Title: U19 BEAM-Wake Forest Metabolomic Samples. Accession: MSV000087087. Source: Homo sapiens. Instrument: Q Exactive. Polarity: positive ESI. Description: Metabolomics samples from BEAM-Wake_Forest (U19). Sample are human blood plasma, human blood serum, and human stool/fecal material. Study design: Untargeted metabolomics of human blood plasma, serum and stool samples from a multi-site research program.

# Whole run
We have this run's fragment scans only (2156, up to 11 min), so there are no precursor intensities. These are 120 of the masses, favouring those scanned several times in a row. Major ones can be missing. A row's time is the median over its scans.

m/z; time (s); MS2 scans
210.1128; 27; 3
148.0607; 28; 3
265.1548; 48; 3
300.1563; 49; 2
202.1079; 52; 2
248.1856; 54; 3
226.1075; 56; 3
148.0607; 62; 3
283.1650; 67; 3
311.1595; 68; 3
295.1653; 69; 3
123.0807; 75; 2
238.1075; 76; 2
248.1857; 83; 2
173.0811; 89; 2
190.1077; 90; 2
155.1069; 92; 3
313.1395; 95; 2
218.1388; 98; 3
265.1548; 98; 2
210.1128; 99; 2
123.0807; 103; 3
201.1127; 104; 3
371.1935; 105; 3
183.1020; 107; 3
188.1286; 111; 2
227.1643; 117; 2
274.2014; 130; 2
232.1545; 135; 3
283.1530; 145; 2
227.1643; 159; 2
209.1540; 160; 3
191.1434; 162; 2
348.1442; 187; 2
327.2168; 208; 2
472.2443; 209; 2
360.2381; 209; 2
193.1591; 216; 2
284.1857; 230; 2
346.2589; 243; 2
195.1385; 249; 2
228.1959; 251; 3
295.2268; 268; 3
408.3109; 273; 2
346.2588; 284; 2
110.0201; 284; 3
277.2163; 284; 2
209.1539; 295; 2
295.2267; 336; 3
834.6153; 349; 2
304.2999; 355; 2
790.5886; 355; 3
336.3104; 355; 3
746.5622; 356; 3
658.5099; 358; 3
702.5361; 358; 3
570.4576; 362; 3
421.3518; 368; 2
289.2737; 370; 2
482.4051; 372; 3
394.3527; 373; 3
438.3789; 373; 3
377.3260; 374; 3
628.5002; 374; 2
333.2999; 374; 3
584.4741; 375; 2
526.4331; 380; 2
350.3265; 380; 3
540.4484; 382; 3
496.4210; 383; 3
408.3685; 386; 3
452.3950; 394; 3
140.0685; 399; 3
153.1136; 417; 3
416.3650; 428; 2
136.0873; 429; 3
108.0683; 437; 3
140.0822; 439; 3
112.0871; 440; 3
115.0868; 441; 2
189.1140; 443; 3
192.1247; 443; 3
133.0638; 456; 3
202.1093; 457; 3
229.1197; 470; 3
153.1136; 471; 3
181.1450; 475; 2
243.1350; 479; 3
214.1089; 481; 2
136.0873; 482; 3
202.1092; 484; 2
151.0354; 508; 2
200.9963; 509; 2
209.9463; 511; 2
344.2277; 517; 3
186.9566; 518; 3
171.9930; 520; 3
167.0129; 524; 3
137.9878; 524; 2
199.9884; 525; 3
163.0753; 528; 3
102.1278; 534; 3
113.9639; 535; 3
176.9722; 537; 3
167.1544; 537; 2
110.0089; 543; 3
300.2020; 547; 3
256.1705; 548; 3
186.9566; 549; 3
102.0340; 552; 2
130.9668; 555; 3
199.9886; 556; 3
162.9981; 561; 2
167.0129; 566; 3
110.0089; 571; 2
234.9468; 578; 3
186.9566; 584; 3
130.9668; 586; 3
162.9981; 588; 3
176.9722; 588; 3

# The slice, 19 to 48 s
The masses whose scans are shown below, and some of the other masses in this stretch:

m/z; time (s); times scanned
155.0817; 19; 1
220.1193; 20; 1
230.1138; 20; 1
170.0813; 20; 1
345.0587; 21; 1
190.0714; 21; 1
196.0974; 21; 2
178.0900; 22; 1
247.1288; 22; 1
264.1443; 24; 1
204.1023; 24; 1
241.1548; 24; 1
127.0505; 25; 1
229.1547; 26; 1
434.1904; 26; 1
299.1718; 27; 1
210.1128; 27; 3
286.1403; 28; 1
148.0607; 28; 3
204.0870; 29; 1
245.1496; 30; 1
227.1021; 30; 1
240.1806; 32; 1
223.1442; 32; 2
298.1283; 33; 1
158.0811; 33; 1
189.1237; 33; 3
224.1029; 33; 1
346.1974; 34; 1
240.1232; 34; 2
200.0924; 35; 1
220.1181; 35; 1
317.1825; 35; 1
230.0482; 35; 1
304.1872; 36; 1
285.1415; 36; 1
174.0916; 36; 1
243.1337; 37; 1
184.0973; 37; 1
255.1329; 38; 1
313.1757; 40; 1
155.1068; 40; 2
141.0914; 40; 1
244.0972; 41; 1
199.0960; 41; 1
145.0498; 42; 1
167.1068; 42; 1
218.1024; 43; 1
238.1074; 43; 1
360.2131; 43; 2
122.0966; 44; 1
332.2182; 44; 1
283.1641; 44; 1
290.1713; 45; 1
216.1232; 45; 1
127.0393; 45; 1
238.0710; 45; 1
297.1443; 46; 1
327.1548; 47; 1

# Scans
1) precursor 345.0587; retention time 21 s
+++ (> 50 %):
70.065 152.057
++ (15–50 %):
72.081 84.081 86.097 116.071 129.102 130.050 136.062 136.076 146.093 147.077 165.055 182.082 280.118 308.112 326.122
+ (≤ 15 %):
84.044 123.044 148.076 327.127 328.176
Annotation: Small ions: 147.077 C5H11N2O3+, 136.076 C8H10NO+, 136.062 C5H6N5+, 130.050 C5H8NO3+, 129.102 C6H13N2O+, 123.044 C7H7O2+, 116.071 C5H10NO2+, 86.097 C5H12N+, 84.081 C5H10N+, 84.044 C4H6NO+, 72.081 C4H10N+, 70.065 C4H8N+. Possible markers: 136.076 (tyrosine immonium), 136.062 (protonated adenine), 86.097 (leucine or isoleucine immonium).

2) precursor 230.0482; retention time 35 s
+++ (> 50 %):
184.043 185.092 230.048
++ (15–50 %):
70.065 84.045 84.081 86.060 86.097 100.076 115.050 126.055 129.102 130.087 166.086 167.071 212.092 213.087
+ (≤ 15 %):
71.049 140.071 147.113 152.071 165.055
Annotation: Ion C9H12NO4S+, likely [M+H]+ of C9H11NO4S; structure open. Confidence 0.74. Likely class: Carboxylic acids and derivatives. A better scan would help confirm this.
Peak formulas, by exact mass: 230.048: C9H12NO4S+ precursor; 184.043: C8H10NO2S+ (loss of CH2O2); 167.071: C9H11O3+ (loss of HNOS); 166.086: C9H12NO2+ (loss of O2S); 165.055: C9H9O3+ (loss of H3NOS); 152.071: C8H10NO2+ (loss of CH2O2S); 140.071: C7H10NO2+ (loss of C2H2O2S); 130.087: C6H12NO2+ (loss of C3O2S); 126.055: C6H8NO2+; 100.076: C5H10NO+; 86.060: C4H8NO+; 84.081: C5H10N+; 84.045: C4H6NO+; 71.049: C4H7O+; 70.065: C4H8N+
Ranked candidates for C9H11NO4S [M+H]+: CC1=C(C)C(=O)N(C(CS)C(=O)O)C1=O (in silico) (0.06); CC1=C(O)C(=O)C2(C)SCC(C(=O)O)N12 (0.04); not listed (0.90)

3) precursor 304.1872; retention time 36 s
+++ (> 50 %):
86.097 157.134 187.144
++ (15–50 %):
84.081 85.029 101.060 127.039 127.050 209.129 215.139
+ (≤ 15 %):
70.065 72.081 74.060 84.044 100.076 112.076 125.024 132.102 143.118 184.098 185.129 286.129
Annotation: Ion formula probably C13H26N3O5+. A better scan would help confirm this. Confidence 0.62.
Peak formulas, by exact mass: 215.139: C10H19N2O3+ (loss of C3H7NO2); 209.129: C11H17N2O2+; 187.144: C9H19N2O2+; 185.129: C9H17N2O2+; 184.098: C9H14NO3+; 157.134: C8H17N2O+; 143.118: C7H15N2O+; 132.102: C6H14NO2+; 127.050: C5H7N2O2+; 127.039: C6H7O3+; 125.024: C6H5O3+; 112.076: C6H10NO+; 101.060: C5H9O2+; 100.076: C5H10NO+; 86.097: C5H12N+; 85.029: C4H5O2+; 84.081: C5H10N+; 84.044: C4H6NO+; 74.060: C3H8NO+; 72.081: C4H10N+; 70.065: C4H8N+
Ranked candidates for C13H25N3O5 [M+H]+: Ser-Val-Val, CC(C)C(NC(=O)C(NC(=O)C(N)CO)C(C)C)C(=O)O (0.34); not listed (0.66)

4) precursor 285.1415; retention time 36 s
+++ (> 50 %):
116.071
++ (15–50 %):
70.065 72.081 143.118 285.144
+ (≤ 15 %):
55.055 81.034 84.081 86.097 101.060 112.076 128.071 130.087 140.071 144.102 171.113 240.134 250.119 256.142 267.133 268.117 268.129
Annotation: Small ions: 171.113 C8H15N2O2+, 143.118 C7H15N2O+, 130.087 C6H12NO2+, 128.071 C6H10NO2+, 116.071 C5H10NO2+, 112.076 C6H10NO+, 101.060 C5H9O2+, 86.097 C5H12N+, 84.081 C5H10N+, 72.081 C4H10N+, 70.065 C4H8N+, 55.055 C4H7+. Possible markers: 70.065 (proline immonium).

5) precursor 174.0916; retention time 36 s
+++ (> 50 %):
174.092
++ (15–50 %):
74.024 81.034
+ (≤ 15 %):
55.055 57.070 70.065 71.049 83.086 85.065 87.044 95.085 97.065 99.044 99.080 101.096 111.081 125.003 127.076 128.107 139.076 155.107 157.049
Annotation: Ion formula probably C11H12NO+. A better scan would help confirm this.

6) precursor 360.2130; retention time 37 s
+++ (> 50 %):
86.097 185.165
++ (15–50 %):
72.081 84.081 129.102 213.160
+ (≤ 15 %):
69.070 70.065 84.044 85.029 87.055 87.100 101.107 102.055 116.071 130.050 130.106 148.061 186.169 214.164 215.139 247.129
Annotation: Ion C16H30N3O6+, likely [M+H]+ of C16H29N3O6; structure open. Confidence 1.00. Likely class: Polypeptides.
Peak formulas, by exact mass: 247.129: C10H19N2O5+; 213.160: C11H21N2O2+; 185.165: C10H21N2O+; 148.061: C5H10NO4+; 129.102: C6H13N2O+; 86.097: C5H12N+; 84.081: C5H10N+; 72.081: C4H10N+; 70.065: C4H8N+
Ranked candidates for C16H29N3O6 [M+H]+: Val-Ile-Glu, CCC(C)C(NC(=O)C(N)C(C)C)C(=O)NC(CCC(=O)O)C(=O)O (0.06); Leu-Val-Glu, CC(C)CC(N)C(=O)NC(C(=O)NC(CCC(=O)O)C(=O)O)C(C)C (0.04); Ile-Val-Glu, CCC(C)C(N)C(=O)NC(C(=O)NC(CCC(=O)O)C(=O)O)C(C)C (0.04); not listed (0.86)

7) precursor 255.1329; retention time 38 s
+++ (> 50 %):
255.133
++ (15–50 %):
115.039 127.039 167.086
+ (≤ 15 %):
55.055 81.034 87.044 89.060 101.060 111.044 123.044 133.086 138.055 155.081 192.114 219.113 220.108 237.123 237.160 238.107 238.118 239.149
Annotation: Neutral losses: NH3 to 238.107, H2O to 237.123, 2 H2O to 219.113. Small ions: 155.081 C7H11N2O2+, 138.055 C7H8NO2+, 133.086 C6H13O3+, 127.039 C6H7O3+, 123.044 C7H7O2+, 115.039 C5H7O3+, 111.044 C6H7O2+, 101.060 C5H9O2+, 89.060 C4H9O2+, 87.044 C4H7O2+, 81.034 C5H5O+, 55.055 C4H7+. Possible markers: 133.086 (polyethylene glycol unit), 89.060 (polyethylene glycol unit).

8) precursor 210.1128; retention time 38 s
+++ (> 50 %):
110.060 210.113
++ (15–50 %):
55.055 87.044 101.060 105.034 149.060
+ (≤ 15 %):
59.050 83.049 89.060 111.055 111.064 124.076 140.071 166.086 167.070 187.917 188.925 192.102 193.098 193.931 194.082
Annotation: The ion is C11H16NO3+. A better scan would help confirm this. Confidence 0.97.
Peak formulas, by exact mass: 210.113: C11H16NO3+ precursor; 194.082: C10H12NO3+ (loss of CH4); 192.102: C11H14NO2+ (loss of H2O); 167.070: C9H11O3+ (loss of C2H5N); 166.086: C9H12NO2+ (loss of C2H4O); 149.060: C9H9O2+ (loss of C2H7NO); 140.071: C7H10NO2+ (loss of C4H6O); 124.076: C7H10NO+ (loss of C4H6O2); 110.060: C6H8NO+; 105.034: C7H5O+; 101.060: C5H9O2+; 87.044: C4H7O2+; 83.049: C5H7O+; 59.050: C3H7O+; 55.055: C4H7+

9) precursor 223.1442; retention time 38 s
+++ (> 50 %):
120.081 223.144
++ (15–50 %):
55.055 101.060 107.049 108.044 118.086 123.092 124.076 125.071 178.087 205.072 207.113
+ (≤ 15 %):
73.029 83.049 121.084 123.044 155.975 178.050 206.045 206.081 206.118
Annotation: Ion formula probably C12H19N2O2+. Confidence 0.87.
Peak formulas, by exact mass: 223.144: C12H19N2O2+ precursor; 207.113: C11H15N2O2+ (loss of CH4); 206.118: C12H16NO2+ (loss of NH3); 178.087: C10H12NO2+ (loss of C2H7N); 125.071: C6H9N2O+ (loss of C6H10O); 124.076: C7H10NO+ (loss of C5H9NO); 123.092: C7H11N2+; 123.044: C7H7O2+; 120.081: C8H10N+; 118.086: C5H12NO2+; 108.044: C6H6NO+; 107.049: C7H7O+; 101.060: C5H9O2+; 83.049: C5H7O+; 73.029: C3H5O2+; 55.055: C4H7+

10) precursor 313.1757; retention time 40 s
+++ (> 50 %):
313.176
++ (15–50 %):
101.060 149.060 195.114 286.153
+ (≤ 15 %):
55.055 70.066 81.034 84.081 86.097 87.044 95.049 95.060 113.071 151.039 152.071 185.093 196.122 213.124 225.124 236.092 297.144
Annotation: Ion C15H25N2O5+, likely [M+H]+ of C15H24N2O5; structure open. A better scan would help confirm this. Confidence 0.77.
Peak formulas, by exact mass: 313.176: C15H25N2O5+ precursor; 286.153: C13H22N2O5+•; 236.092: C12H14NO4+; 225.124: C11H17N2O3+ (loss of C4H8O2); 213.124: C10H17N2O3+; 195.114: C10H15N2O2+; 185.093: C8H13N2O3+; 152.071: C8H10NO2+; 151.039: C8H7O3+; 149.060: C9H9O2+; 113.071: C5H9N2O+; 101.060: C5H9O2+; 95.060: C5H7N2+; 95.049: C6H7O+; 87.044: C4H7O2+; 86.097: C5H12N+; 84.081: C5H10N+; 81.034: C5H5O+; 70.066: C4H8N+; 55.055: C4H7+

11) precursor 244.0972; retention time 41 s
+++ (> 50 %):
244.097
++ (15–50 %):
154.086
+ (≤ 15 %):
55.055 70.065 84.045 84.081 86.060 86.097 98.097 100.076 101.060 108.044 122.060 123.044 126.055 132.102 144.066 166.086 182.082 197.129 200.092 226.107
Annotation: Ion C14H14NO3+, likely [M+H]+ of C14H13NO3; structure open.

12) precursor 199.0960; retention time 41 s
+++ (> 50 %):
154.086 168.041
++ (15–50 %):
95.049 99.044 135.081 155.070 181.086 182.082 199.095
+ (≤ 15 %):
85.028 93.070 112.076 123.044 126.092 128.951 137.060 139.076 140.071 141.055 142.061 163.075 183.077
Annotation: Ion formula probably C10H15O4+. A better scan would help confirm this.

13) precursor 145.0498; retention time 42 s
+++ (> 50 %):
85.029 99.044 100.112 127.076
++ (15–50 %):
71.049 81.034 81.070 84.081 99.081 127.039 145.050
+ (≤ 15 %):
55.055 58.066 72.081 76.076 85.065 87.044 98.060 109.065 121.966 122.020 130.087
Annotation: Neutral losses: H2O to 127.039, CH2O2 to 99.044, C2H4O2 to 85.029, C2H2O3 to 71.049. Small ions: 127.039 C6H7O3+, 99.044 C5H7O2+, 87.044 C4H7O2+, 85.065 C5H9O+, 85.029 C4H5O2+, 81.034 C5H5O+, 71.049 C4H7O+, 55.055 C4H7+.

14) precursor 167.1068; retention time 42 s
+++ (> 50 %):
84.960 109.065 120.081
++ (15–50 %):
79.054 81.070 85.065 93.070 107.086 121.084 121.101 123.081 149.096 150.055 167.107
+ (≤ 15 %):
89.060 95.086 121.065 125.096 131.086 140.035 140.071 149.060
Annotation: Neutral losses: H2O to 149.096, C2H2O to 125.096, CH2O2 to 121.101, C2H4O2 to 107.086. Small ions: 149.096 C10H13O+, 125.096 C8H13O+, 123.081 C8H11O+, 121.101 C9H13+, 121.065 C8H9O+, 120.081 C8H10N+, 109.065 C7H9O+, 107.086 C8H11+, 95.086 C7H11+, 93.070 C7H9+, 89.060 C4H9O2+, 85.065 C5H9O+, 81.070 C6H9+, 79.054 C6H7+. Possible markers: 120.081 (phenylalanine immonium).

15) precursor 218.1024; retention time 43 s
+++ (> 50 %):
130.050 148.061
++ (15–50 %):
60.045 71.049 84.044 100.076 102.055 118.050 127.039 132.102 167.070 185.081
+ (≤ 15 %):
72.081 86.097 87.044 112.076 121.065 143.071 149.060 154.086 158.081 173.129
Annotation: Tentatively 2-(butanoylamino)pentanedioic acid, CCCC(=O)NC(CCC(=O)O)C(=O)O or a related isomer (C9H15NO5, [M+H]+). Confidence 0.54. Likely class: Carboxylic acids and derivatives.
Peak formulas, by exact mass: 158.081: C7H12NO3+ (loss of C2H4O2); 154.086: C8H12NO2+ (loss of CH2O2 + H2O); 148.061: C5H10NO4+ (loss of C4H6O); 143.071: C7H11O3+ (loss of C2H5NO2); 132.102: C6H14NO2+ (loss of C3H2O3); 130.050: C5H8NO3+ (loss of C4H8O2); 127.039: C6H7O3+ (loss of C3H9NO2); 121.065: C8H9O+; 118.050: C4H8NO3+; 112.076: C6H10NO+; 102.055: C4H8NO2+; 100.076: C5H10NO+; 87.044: C4H7O2+; 86.097: C5H12N+; 84.044: C4H6NO+; 72.081: C4H10N+; 71.049: C4H7O+; 60.045: C2H6NO+
Ranked candidates for C9H15NO5 [M+H]+: 2-(butanoylamino)pentanedioic acid, CCCC(=O)NC(CCC(=O)O)C(=O)O (0.27); not listed (0.73)

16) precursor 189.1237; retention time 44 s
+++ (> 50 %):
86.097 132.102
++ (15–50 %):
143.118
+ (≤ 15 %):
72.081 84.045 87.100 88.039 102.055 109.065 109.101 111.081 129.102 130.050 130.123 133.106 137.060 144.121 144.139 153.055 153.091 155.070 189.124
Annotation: Ion C8H17N2O3+, likely [M+H]+ of C8H16N2O3; structure open. Confidence 0.95. Likely class: Carboxylic acids and derivatives.
Peak formulas, by exact mass: 189.124: C8H17N2O3+ precursor; 143.118: C7H15N2O+ (loss of CH2O2); 132.102: C6H14NO2+ (loss of C2H3NO); 130.123: C7H16NO+ (loss of CHNO2); 130.050: C5H8NO3+ (loss of C3H9N); 129.102: C6H13N2O+ (loss of C2H4O2); 111.081: C7H11O+ (loss of CH6N2O2); 102.055: C4H8NO2+ (loss of C4H9NO); 88.039: C3H6NO2+; 86.097: C5H12N+; 72.081: C4H10N+

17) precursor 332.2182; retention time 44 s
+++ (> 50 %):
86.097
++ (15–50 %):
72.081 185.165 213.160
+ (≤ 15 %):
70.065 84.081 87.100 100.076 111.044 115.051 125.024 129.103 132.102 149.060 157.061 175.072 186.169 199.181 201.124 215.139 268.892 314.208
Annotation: Ion C15H30N3O5+, likely [M+H]+ of C15H29N3O5; structure open. Confidence 0.96.
Peak formulas, by exact mass: 213.160: C11H21N2O2+; 201.124: C9H17N2O3+; 199.181: C11H23N2O+; 185.165: C10H21N2O+; 157.061: C6H9N2O3+; 149.060: C9H9O2+; 132.102: C6H14NO2+; 129.103: C6H13N2O+; 125.024: C6H5O3+; 86.097: C5H12N+; 84.081: C5H10N+; 72.081: C4H10N+
Ranked candidates for C15H29N3O5 [M+H]+: Leu-Val-Thr, CC(C)CC(N)C(=O)NC(C(=O)NC(C(=O)O)C(C)O)C(C)C (0.09); Ile-Val-Thr, CCC(C)C(N)C(=O)NC(C(=O)NC(C(=O)O)C(C)O)C(C)C (0.03); not listed (0.88)

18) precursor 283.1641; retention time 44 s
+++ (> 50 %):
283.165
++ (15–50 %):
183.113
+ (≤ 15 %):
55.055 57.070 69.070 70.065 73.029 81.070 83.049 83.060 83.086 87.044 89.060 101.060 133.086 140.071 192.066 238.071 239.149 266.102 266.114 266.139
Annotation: Neutral losses: NH3 to 266.139. Small ions: 140.071 C7H10NO2+, 133.086 C6H13O3+, 101.060 C5H9O2+, 89.060 C4H9O2+, 87.044 C4H7O2+, 83.086 C6H11+, 83.060 C4H7N2+, 83.049 C5H7O+, 81.070 C6H9+, 73.029 C3H5O2+, 70.065 C4H8N+, 69.070 C5H9+, 57.070 C4H9+, 55.055 C4H7+. Possible markers: 133.086 (polyethylene glycol unit), 89.060 (polyethylene glycol unit), 70.065 (proline immonium).

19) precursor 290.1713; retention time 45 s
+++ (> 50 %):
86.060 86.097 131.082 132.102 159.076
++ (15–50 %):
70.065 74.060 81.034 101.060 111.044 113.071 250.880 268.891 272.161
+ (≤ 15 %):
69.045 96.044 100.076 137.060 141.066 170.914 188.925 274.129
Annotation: Ion C12H24N3O5+, likely [M+H]+ of C12H23N3O5; structure open. Confidence 0.97.
Peak formulas, by exact mass: 272.161: C12H22N3O4+ (loss of H2O); 159.076: C6H11N2O3+; 141.066: C6H9N2O2+; 137.060: C8H9O2+; 132.102: C6H14NO2+; 131.082: C5H11N2O2+; 113.071: C5H9N2O+; 111.044: C6H7O2+; 101.060: C5H9O2+; 100.076: C5H10NO+; 96.044: C5H6NO+; 86.097: C5H12N+; 86.060: C4H8NO+; 81.034: C5H5O+; 74.060: C3H8NO+; 70.065: C4H8N+; 69.045: C3H5N2+

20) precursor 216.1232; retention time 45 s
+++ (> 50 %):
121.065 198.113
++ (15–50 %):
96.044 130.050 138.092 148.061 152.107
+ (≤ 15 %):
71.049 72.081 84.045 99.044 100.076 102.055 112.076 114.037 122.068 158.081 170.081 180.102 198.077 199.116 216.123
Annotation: The ion is C10H18NO4+. Confidence 1.00.
Peak formulas, by exact mass: 216.123: C10H18NO4+ precursor; 198.113: C10H16NO3+ (loss of H2O); 180.102: C10H14NO2+ (loss of 2 H2O); 170.081: C8H12NO3+ (loss of C2H6O); 158.081: C7H12NO3+ (loss of C3H6O); 152.107: C9H14NO+ (loss of CH2O2 + H2O); 148.061: C5H10NO4+ (loss of C5H8); 138.092: C8H12NO+ (loss of C2H6O3); 130.050: C5H8NO3+ (loss of C5H10O); 121.065: C8H9O+; 112.076: C6H10NO+; 102.055: C4H8NO2+; 100.076: C5H10NO+; 99.044: C5H7O2+; 96.044: C5H6NO+; 84.045: C4H6NO+; 72.081: C4H10N+; 71.049: C4H7O+

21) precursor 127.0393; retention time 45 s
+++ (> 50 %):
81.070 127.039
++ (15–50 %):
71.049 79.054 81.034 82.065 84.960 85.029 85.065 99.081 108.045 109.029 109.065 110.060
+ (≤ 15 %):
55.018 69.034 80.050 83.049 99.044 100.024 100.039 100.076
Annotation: Ion formula probably C6H7O3+. Some main peaks are unassigned, so the spectrum may be mixed.

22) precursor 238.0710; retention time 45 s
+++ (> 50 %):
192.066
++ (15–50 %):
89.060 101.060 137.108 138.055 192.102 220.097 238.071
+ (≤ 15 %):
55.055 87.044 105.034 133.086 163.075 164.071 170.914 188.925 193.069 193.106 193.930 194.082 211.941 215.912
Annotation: Ion C11H12NO5+, likely [M+H]+ of C11H11NO5; structure open. Confidence 0.98.
Peak formulas, by exact mass: 238.071: C11H12NO5+ precursor; 194.082: C10H12NO3+ (loss of CO2); 192.066: C10H10NO3+ (loss of CH2O2); 164.071: C9H10NO2+ (loss of C2H2O3); 163.075: C10H11O2+ (loss of CHNO3); 138.055: C7H8NO2+; 105.034: C7H5O+; 101.060: C5H9O2+; 87.044: C4H7O2+; 55.055: C4H7+

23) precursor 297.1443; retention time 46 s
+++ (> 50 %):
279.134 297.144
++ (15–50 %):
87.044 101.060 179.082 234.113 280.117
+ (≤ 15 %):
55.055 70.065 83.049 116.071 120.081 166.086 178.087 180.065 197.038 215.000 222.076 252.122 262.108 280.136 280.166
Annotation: Ion formula probably C14H21N2O5+. Another ion of the same compound would help confirm this. Confidence 0.83.
Peak formulas, by exact mass: 297.144: C14H21N2O5+ precursor; 279.134: C14H19N2O4+ (loss of H2O); 262.108: C14H16NO4+ (loss of H2O + NH3); 234.113: C13H16NO3+ (loss of CH5NO2); 222.076: C11H12NO4+ (loss of C3H9NO); 180.065: C9H10NO3+; 179.082: C9H11N2O2+; 178.087: C10H12NO2+; 166.086: C9H12NO2+; 120.081: C8H10N+; 116.071: C5H10NO2+; 101.060: C5H9O2+; 87.044: C4H7O2+; 83.049: C5H7O+; 70.065: C4H8N+; 55.055: C4H7+

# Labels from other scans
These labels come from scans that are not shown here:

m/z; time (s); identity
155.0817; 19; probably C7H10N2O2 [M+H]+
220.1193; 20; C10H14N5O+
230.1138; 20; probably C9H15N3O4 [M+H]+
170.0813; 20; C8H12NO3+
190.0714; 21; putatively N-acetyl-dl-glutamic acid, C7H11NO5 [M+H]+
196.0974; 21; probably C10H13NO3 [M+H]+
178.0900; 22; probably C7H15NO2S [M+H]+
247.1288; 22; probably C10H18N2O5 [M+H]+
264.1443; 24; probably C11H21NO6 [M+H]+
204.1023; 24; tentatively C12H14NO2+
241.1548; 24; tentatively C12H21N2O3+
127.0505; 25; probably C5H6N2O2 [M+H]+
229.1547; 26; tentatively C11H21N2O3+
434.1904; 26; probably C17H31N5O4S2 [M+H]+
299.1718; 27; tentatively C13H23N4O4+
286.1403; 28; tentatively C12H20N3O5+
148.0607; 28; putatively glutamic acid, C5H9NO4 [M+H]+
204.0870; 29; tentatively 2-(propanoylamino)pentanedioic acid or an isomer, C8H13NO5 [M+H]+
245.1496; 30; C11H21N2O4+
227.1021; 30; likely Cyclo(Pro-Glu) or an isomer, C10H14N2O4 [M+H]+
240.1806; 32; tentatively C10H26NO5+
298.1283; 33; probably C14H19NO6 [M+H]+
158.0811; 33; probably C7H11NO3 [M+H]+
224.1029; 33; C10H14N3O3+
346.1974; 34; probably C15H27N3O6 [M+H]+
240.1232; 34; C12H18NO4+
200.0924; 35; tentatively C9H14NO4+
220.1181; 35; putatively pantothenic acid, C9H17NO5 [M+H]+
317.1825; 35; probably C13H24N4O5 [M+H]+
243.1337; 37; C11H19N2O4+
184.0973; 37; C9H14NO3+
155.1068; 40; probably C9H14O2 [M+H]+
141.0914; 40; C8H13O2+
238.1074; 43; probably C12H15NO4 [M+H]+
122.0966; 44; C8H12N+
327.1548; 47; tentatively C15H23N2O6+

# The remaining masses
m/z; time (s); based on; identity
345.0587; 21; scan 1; unassigned
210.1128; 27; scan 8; probably C11H16NO3+
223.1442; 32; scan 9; tentatively C12H19N2O2+
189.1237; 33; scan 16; probably C8H16N2O3 [M+H]+
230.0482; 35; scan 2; probably C9H11NO4S [M+H]+
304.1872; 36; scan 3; tentatively C13H26N3O5+
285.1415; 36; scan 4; unassigned
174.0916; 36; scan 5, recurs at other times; tentatively C11H12NO+ (perhaps background, or a peak's tail)
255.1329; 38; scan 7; unassigned
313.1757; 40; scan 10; probably C15H24N2O5 [M+H]+
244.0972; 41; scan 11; probably C14H13NO3 [M+H]+
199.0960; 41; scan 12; tentatively C10H15O4+
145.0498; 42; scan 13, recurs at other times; unassigned (perhaps background, or a peak's tail)
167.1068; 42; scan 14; unassigned
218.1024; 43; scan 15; tentatively 2-(butanoylamino)pentanedioic acid or an isomer, C9H15NO5 [M+H]+
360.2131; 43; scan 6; probably C16H29N3O6 [M+H]+
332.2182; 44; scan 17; probably C15H29N3O5 [M+H]+
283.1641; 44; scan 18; unassigned
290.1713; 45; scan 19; probably C12H23N3O5 [M+H]+
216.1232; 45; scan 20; C10H18NO4+
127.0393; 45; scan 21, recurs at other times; tentatively C6H7O3+ (the spectrum may be mixed) (perhaps background, or a peak's tail)
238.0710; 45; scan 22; probably C11H11NO5 [M+H]+
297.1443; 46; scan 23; tentatively C14H21N2O5+